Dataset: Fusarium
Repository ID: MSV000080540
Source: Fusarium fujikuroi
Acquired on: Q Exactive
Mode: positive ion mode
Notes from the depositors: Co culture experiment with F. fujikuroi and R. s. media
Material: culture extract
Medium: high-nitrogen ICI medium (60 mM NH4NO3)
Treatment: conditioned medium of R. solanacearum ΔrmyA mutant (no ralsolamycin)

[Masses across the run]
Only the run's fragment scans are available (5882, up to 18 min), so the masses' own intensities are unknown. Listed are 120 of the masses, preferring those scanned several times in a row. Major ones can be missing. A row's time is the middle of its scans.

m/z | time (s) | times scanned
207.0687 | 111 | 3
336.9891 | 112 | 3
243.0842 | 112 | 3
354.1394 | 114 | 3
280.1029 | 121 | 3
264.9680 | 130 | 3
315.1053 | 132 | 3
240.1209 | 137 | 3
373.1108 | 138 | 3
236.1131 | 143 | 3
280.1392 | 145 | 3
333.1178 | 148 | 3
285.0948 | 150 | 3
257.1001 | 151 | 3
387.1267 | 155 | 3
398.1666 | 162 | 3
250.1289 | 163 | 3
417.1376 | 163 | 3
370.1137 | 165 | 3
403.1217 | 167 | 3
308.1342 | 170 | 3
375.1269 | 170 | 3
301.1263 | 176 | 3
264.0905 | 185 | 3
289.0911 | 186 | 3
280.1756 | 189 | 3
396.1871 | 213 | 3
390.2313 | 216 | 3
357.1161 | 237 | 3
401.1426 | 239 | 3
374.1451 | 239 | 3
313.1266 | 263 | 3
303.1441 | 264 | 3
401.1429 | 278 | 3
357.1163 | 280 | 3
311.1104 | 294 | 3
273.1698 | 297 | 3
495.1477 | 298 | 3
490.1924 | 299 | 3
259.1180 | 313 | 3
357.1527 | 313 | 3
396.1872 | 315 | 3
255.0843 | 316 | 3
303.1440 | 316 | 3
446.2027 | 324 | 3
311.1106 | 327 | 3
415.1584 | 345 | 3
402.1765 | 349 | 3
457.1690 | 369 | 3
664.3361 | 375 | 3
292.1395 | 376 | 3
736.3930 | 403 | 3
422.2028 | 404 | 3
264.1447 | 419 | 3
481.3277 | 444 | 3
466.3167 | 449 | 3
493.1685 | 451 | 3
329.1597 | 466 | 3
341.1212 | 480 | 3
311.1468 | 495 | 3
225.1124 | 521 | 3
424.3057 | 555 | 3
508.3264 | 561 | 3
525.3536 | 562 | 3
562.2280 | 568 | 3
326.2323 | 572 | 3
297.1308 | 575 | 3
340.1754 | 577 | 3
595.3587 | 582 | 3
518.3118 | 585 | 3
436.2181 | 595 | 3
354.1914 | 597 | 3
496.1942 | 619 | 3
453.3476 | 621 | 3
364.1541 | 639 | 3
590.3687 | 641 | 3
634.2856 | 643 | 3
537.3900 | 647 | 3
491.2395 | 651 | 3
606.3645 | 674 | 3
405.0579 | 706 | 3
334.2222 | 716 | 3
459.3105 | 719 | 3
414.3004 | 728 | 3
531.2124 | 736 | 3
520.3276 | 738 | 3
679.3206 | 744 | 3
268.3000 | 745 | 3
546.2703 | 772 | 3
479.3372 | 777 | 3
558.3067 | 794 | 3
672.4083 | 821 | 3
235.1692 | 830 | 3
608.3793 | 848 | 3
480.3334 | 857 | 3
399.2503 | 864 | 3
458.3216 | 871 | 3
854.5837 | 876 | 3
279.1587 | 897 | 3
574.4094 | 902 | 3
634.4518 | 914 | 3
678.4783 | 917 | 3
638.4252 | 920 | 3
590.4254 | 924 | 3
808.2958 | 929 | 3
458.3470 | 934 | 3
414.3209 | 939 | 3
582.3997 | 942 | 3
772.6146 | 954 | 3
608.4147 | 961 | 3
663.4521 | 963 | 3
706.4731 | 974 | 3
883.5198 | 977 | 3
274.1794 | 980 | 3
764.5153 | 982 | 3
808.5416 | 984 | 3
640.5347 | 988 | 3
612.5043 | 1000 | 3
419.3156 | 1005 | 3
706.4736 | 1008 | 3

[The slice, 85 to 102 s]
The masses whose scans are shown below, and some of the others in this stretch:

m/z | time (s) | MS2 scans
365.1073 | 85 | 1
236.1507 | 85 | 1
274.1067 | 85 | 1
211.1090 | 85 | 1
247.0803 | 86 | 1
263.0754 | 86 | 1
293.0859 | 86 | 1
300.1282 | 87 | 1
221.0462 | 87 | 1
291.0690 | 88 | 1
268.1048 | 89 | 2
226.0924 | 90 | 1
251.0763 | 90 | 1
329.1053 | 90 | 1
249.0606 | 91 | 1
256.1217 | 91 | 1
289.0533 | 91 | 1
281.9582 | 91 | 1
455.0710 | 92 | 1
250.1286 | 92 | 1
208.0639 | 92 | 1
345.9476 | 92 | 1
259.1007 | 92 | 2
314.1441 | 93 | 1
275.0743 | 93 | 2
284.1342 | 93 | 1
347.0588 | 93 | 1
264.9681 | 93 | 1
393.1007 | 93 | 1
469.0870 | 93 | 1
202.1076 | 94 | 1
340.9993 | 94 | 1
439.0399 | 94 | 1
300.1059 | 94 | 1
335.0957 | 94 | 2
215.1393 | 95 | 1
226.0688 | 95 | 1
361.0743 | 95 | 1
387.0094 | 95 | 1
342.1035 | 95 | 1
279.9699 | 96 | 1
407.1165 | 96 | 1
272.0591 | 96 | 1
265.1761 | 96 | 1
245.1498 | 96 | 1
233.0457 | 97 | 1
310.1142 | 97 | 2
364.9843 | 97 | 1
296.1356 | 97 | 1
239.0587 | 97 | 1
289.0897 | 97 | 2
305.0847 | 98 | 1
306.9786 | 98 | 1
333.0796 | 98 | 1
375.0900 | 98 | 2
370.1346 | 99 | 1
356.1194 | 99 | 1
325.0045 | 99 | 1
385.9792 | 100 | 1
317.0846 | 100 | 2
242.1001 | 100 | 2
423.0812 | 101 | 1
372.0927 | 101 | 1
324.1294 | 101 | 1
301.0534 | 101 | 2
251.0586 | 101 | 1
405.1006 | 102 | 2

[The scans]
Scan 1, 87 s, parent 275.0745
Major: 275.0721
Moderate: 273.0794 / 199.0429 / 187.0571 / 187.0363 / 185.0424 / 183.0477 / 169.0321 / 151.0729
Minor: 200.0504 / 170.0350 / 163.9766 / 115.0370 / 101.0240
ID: Low-mass fragments fit 101.0240 C4H5O3+. No formula scored well. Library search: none.

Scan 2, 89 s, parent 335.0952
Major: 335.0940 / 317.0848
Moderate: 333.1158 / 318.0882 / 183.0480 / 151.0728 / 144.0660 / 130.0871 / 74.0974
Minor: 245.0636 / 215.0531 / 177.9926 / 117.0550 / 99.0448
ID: Likely formula C11H20O10 ([M+Na]+, ion C11H20NaO10+).

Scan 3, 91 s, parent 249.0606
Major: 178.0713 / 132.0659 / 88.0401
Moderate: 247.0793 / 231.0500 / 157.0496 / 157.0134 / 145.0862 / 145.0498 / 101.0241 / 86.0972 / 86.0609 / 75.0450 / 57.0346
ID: Losses from the precursor: H2O to 231.0500. Low-mass fragments fit 101.0241 C4H5O3+, 88.0401 C3H6NO2+, 86.0609 C4H8NO+, 75.0450 C3H7O2+, 57.0346 C3H5O+. No formula scored well. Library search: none.

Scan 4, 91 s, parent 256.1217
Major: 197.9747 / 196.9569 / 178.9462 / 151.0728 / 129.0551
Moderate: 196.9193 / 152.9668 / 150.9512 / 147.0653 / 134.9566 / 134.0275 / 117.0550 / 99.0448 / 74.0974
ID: Low-mass fragments fit 74.0974 C4H12N+. No formula scored well. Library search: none.

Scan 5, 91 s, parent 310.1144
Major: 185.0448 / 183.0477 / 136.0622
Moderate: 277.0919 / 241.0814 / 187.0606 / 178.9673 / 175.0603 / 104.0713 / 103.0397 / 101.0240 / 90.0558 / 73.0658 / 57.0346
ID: Likely formula C12H15N5O5 ([M+H]+, ion C12H16N5O5+). (p = 0.76).
Annotated peaks: m/z 57.0346 C3H5O+; m/z 73.0658 C4H9O+; m/z 90.0558 C3H8NO2+; m/z 101.0240 C4H5O3+; m/z 103.0397 C4H7O3+; m/z 104.0713 C4H10NO2+; m/z 136.0622 C5H6N5+; m/z 175.0603 C7H11O5+; m/z 185.0448 C8H9O5+; m/z 187.0606 C8H11O5+
Ranked candidates for C12H15N5O5 [M+H]+: CC(=O)OC1C(O)C(CO)OC1n1cnc2c(N)ncnc21 0.15; CC(=O)OCC1OC(n2cnc3c(N)ncnc32)C(O)C1O 0.13; CCOC(=O)C1OC(n2cnc3c(N)ncnc32)C(O)C1O 0.07; something else 0.65

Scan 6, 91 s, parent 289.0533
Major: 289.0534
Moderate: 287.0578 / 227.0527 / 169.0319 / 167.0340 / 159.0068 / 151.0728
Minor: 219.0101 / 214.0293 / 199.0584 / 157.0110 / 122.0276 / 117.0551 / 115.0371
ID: Losses from the precursor: C5H8O4 to 157.0110. Low-mass fragments fit 117.0551 C5H9O3+. No formula scored well. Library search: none.

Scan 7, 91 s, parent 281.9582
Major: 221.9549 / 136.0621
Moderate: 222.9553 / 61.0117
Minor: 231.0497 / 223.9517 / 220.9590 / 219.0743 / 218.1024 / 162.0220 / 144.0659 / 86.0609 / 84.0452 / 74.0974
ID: Low-mass fragments fit 74.0974 C4H12N+. No formula scored well. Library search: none.

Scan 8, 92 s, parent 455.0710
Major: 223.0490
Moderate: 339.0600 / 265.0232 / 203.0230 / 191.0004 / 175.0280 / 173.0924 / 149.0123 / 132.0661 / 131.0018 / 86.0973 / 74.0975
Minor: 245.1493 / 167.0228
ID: Low-mass fragments fit 173.0924 C7H13N2O3+, 132.0661 C5H10NO3+, 86.0973 C5H12N+, 74.0975 C4H12N+. No formula scored well. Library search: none.

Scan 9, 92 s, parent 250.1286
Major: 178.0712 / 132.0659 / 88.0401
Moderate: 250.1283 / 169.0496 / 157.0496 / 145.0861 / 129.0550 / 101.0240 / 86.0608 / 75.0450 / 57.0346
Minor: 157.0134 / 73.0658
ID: Likely formula C10H19NO6 ([M+H]+, ion C10H20NO6+). (p = 0.85).
Annotated peaks: m/z 57.0346 C3H5O+; m/z 73.0658 C4H9O+; m/z 75.0450 C3H7O2+; m/z 86.0608 C4H8NO+; m/z 88.0401 C3H6NO2+; m/z 101.0240 C4H5O3+; m/z 129.0550 C6H9O3+; m/z 132.0659 C5H10NO3+; m/z 145.0861 C7H13O3+; m/z 157.0496 C7H9O4+; m/z 169.0496 C8H9O4+; m/z 178.0712 C6H12NO5+ (loss of C4H8O); m/z 250.1283 precursor

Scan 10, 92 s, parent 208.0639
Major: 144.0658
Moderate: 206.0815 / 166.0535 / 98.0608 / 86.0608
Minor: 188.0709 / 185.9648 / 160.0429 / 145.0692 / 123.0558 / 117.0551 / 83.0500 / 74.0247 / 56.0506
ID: Likely formula C7H13NO4S ([M+H]+, ion C7H14NO4S+). (p = 0.97). Class: Carboxylic acids and derivatives.
Annotated peaks: m/z 56.0506 C3H6N+; m/z 74.0247 C2H4NO2+; m/z 83.0500 C5H7O+; m/z 86.0608 C4H8NO+; m/z 98.0608 C5H8NO+; m/z 144.0658 C6H10NO3+ (loss of CH4OS); m/z 166.0535 C5H12NO3S+ (loss of C2H2O)
Ranked candidates for C7H13NO4S [M+H]+: N-Acetylmethionine sulfoxide, CC(=O)NC(CCS(C)=O)C(=O)O 0.20; something else 0.80

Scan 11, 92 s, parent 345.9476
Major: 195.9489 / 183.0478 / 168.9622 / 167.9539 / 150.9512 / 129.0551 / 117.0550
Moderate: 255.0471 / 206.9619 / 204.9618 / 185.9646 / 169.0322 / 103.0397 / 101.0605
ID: Low-mass fragments fit 117.0550 C5H9O3+, 103.0397 C4H7O3+, 101.0605 C5H9O2+. No formula scored well. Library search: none.

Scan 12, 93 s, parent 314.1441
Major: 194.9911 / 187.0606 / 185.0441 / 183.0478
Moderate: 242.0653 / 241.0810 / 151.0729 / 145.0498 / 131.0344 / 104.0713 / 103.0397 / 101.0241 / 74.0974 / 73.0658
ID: Low-mass fragments fit 104.0713 C4H10NO2+, 103.0397 C4H7O3+, 101.0241 C4H5O3+, 74.0974 C4H12N+, 73.0658 C4H9O+. No formula scored well. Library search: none.

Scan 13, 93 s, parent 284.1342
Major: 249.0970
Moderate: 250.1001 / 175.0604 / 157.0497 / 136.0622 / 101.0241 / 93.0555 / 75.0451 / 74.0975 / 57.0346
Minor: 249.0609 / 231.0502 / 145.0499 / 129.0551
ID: Likely formula C10H18O8 ([M+NH4]+, ion C10H22NO8+). (p = 0.97).
Annotated peaks: m/z 57.0346 C3H5O+; m/z 75.0451 C3H7O2+; m/z 93.0555 C3H9O3+; m/z 101.0241 C4H5O3+; m/z 129.0551 C6H9O3+; m/z 145.0499 C6H9O4+; m/z 157.0497 C7H9O4+; m/z 175.0604 C7H11O5+; m/z 249.0970 C10H17O7+ (loss of H2O + NH3)
Ranked candidates for C10H18O8 [M+NH4]+: bis(2,3-dihydroxypropyl) butanedioate, O=C(CCC(=O)OCC(O)CO)OCC(O)CO 0.16; bis(1,3-dihydroxypropan-2-yl) butanedioate, O=C(CCC(=O)OC(CO)CO)OC(CO)CO 0.03; something else 0.81

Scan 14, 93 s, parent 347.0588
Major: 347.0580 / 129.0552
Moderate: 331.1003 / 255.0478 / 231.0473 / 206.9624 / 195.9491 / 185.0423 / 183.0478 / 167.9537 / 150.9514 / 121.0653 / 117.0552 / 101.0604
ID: Likely formula C11H16O11 ([M+Na]+, ion C11H16NaO11+). (p = 0.95).
Annotated peaks: m/z 101.0604 C5H9O2+; m/z 117.0552 C5H9O3+; m/z 121.0653 C8H9O+; m/z 129.0552 C6H9O3+; m/z 185.0423 C6H10NaO5+; m/z 231.0473 C7H12NaO7+; m/z 255.0478 C9H12NaO7+ (loss of C2H4O4); m/z 347.0580 precursor

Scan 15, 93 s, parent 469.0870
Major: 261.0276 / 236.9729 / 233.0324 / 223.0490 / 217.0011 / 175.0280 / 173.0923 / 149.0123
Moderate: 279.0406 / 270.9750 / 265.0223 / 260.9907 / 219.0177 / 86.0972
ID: Low-mass fragments fit 173.0923 C7H13N2O3+, 86.0972 C5H12N+. No formula scored well. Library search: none.

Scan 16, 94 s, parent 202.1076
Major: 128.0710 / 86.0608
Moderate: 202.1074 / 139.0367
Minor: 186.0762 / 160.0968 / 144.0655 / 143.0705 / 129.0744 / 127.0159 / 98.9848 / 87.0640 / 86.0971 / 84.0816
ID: The ion is C9H16NO4+. (p = 0.99).
Annotated peaks: m/z 84.0816 C5H10N+; m/z 86.0608 C4H8NO+; m/z 86.0971 C5H12N+; m/z 128.0710 C6H10NO2+ (loss of C3H6O2); m/z 144.0655 C6H10NO3+ (loss of C3H6O); m/z 160.0968 C7H14NO3+ (loss of C2H2O); m/z 186.0762 C8H12NO4+ (loss of CH4); m/z 202.1074 precursor

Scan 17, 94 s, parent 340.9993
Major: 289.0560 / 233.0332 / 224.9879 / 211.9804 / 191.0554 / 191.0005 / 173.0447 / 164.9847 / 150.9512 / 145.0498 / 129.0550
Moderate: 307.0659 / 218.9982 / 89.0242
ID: Low-mass fragments fit 89.0242 C3H5O3+. No formula scored well. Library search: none.

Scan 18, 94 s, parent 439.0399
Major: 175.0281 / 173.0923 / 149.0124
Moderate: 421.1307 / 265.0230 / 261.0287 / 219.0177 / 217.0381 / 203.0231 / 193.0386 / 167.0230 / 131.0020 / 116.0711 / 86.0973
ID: Low-mass fragments fit 173.0923 C7H13N2O3+, 116.0711 C5H10NO2+, 86.0973 C5H12N+. Ranked ion formulas (unconfirmed): C13H16N2O13P+ 0.10. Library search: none.

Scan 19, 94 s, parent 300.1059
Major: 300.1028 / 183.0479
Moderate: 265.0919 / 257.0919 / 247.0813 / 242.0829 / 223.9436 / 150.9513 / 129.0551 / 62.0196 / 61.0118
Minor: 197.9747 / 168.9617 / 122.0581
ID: No formula scored well. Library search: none.

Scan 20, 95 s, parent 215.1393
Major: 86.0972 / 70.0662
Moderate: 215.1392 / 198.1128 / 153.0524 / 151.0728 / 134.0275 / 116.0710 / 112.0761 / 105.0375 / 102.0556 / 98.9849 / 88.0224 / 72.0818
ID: Likely formula C10H18N2O3 ([M+H]+, ion C10H19N2O3+). (p = 0.92). Class: Carboxylic acids and derivatives.
Annotated peaks: m/z 70.0662 C4H8N+; m/z 72.0818 C4H10N+; m/z 86.0972 C5H12N+; m/z 102.0556 C4H8NO2+; m/z 112.0761 C6H10NO+; m/z 116.0710 C5H10NO2+ (loss of C5H9NO); m/z 198.1128 C10H16NO3+ (loss of NH3); m/z 215.1392 precursor

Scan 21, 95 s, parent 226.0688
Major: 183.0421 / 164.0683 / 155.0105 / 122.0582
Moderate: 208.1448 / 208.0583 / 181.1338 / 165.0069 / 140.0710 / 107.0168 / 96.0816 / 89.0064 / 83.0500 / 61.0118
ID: The ion is C8H13NNaO5+. This ion alone may not settle the call. (p = 0.95).
Annotated peaks: m/z 83.0500 C5H7O+; m/z 96.0816 C6H10N+; m/z 122.0582 C5H9NNaO+; m/z 140.0710 C7H10NO2+ (loss of CH3NaO3); m/z 164.0683 C7H11NNaO2+ (loss of CH2O3); m/z 208.0583 C8H11NNaO4+ (loss of H2O)

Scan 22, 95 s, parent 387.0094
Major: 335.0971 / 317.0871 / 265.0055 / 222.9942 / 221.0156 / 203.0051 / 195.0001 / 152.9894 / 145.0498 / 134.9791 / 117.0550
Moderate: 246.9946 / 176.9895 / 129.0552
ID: Low-mass fragments fit 117.0550 C5H9O3+. No formula scored well. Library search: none.

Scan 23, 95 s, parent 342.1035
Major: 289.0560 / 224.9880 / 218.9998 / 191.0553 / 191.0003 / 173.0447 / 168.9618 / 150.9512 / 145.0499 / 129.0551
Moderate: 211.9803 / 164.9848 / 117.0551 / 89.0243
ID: Elutes with scan 14, and the two masses fit one molecule, C11H16O11, as [M+Na]+ there and [M+NH4]+ here. That would make the ion C11H20NO11+.
Annotated peaks: m/z 89.0243 C3H5O3+; m/z 117.0551 C5H9O3+; m/z 129.0551 C6H9O3+; m/z 145.0499 C6H9O4+; m/z 173.0447 C7H9O5+; m/z 191.0553 C7H11O6+; m/z 289.0560 C11H13O9+ (loss of 2 H2O + NH3)

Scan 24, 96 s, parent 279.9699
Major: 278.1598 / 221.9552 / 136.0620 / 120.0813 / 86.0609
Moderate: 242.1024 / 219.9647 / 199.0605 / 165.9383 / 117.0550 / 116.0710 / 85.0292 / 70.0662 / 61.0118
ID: Low-mass fragments fit 70.0662 C4H8N+. No formula scored well. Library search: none.

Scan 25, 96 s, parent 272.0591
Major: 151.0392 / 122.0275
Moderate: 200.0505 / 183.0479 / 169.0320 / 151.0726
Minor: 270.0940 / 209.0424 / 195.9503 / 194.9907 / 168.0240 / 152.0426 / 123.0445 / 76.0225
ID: Likely formula C11H13NO5S ([M+H]+, ion C11H14NO5S+). (p = 0.99). Class: Carboxylic acids and derivatives.
Annotated peaks: m/z 122.0275 C3H8NO2S+; m/z 123.0445 C7H7O2+; m/z 151.0392 C8H7O3+; m/z 169.0320 C8H9O2S+; m/z 183.0479 C9H11O2S+ (loss of C2H3NO3); m/z 200.0505 C9H12O3S+•

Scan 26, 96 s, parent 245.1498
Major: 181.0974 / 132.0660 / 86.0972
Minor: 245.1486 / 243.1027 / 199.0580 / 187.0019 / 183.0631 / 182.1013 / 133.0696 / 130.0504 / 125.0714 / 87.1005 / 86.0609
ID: Likely formula C11H20N2O4 ([M+H]+, ion C11H21N2O4+). (p = 0.95). Class: Carboxylic acids and derivatives.
Annotated peaks: m/z 86.0609 C4H8NO+; m/z 86.0972 C5H12N+; m/z 125.0714 C6H9N2O+; m/z 132.0660 C5H10NO3+; m/z 181.0974 C9H13N2O2+; m/z 245.1486 precursor
Ranked candidates for C11H20N2O4 [M+H]+: CC(C)CC(N)C(=O)N1CC(O)CC1C(=O)O 0.10; isoleucyl-hydroxyproline, CCC(C)C(N)C(=O)N1CC(O)CC1C(=O)O 0.07; something else 0.83

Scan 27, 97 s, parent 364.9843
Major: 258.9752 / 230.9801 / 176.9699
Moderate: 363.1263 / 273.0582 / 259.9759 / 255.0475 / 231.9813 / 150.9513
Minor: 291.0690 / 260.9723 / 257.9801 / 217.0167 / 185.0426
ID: Likely inorganic or metal-containing ion. (p = 0.80)

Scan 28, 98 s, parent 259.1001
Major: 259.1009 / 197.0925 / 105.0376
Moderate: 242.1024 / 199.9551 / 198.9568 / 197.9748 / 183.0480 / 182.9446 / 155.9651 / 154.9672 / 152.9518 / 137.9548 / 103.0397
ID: Low-mass fragments fit 103.0397 C4H7O3+. No formula scored well. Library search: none.

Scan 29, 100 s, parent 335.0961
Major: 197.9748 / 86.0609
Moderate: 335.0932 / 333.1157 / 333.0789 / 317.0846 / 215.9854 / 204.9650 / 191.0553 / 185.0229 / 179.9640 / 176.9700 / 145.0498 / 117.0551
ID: Best ion formula, uncertain: C11H20NaO10+. This scan alone may not settle the call. Some main peaks are unassigned, so the spectrum may be mixed.

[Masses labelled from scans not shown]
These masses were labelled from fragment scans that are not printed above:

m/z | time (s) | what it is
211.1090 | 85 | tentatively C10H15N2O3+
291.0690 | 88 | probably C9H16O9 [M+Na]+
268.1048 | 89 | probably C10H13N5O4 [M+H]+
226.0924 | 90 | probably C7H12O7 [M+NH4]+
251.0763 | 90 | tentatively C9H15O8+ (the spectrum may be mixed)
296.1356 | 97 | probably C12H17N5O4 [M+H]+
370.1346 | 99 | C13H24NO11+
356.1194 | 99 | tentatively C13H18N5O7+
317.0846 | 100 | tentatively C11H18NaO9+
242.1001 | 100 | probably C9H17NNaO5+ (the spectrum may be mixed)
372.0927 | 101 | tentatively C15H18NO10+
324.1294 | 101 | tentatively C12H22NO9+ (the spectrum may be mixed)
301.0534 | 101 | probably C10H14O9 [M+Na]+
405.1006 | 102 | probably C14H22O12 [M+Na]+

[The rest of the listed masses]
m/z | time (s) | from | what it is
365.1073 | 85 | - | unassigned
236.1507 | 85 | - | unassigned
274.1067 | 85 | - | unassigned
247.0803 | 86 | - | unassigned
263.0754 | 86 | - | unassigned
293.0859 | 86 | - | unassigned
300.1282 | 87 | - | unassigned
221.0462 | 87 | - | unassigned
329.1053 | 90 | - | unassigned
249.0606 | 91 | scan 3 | unassigned
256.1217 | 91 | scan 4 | unassigned
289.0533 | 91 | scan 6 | unassigned
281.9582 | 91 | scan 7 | unassigned
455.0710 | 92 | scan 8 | unassigned
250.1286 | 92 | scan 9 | probably C10H19NO6 [M+H]+
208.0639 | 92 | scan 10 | probably C7H13NO4S [M+H]+
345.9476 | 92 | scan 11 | unassigned
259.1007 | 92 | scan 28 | unassigned
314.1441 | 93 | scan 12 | unassigned
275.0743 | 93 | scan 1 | unassigned
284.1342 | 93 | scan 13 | probably C10H18O8 [M+NH4]+
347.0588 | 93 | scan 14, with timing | probably [M+Na]+ of the molecule that gives 342.1035 (C11H16O11)
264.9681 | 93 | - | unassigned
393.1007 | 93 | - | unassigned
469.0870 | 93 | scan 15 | unassigned
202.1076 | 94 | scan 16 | C9H16NO4+
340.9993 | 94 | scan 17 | unassigned
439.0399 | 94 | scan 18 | unassigned
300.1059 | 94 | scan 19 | unassigned
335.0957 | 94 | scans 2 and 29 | probably C11H20O10 [M+Na]+
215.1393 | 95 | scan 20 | probably C10H18N2O3 [M+H]+
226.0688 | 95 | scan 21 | probably C8H13NNaO5+
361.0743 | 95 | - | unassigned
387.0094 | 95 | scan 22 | unassigned
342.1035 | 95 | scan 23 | probably C11H16O11 [M+NH4]+
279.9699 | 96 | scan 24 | unassigned
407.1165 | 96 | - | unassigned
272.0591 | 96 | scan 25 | probably C11H13NO5S [M+H]+
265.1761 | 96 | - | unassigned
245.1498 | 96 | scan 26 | probably C11H20N2O4 [M+H]+
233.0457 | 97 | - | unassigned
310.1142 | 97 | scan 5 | probably C12H15N5O5 [M+H]+
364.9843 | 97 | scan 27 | probably an inorganic or metal-containing ion
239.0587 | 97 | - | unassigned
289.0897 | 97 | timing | probably [M+Na]+ of the molecule that gives 284.1342 (C10H18O8)
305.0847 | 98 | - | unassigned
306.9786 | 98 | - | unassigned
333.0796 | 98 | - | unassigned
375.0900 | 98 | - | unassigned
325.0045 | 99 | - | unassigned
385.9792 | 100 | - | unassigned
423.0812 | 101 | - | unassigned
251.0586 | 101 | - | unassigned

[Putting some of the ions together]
- At 93 s, 2 masses probably come from one molecule, C10H18O8: 284.1342 [M+NH4]+ and 289.0897 [M+Na]+.
- At 95 s, 2 masses probably come from one molecule, C11H16O11: 342.1035 [M+NH4]+ and 347.0588 [M+Na]+.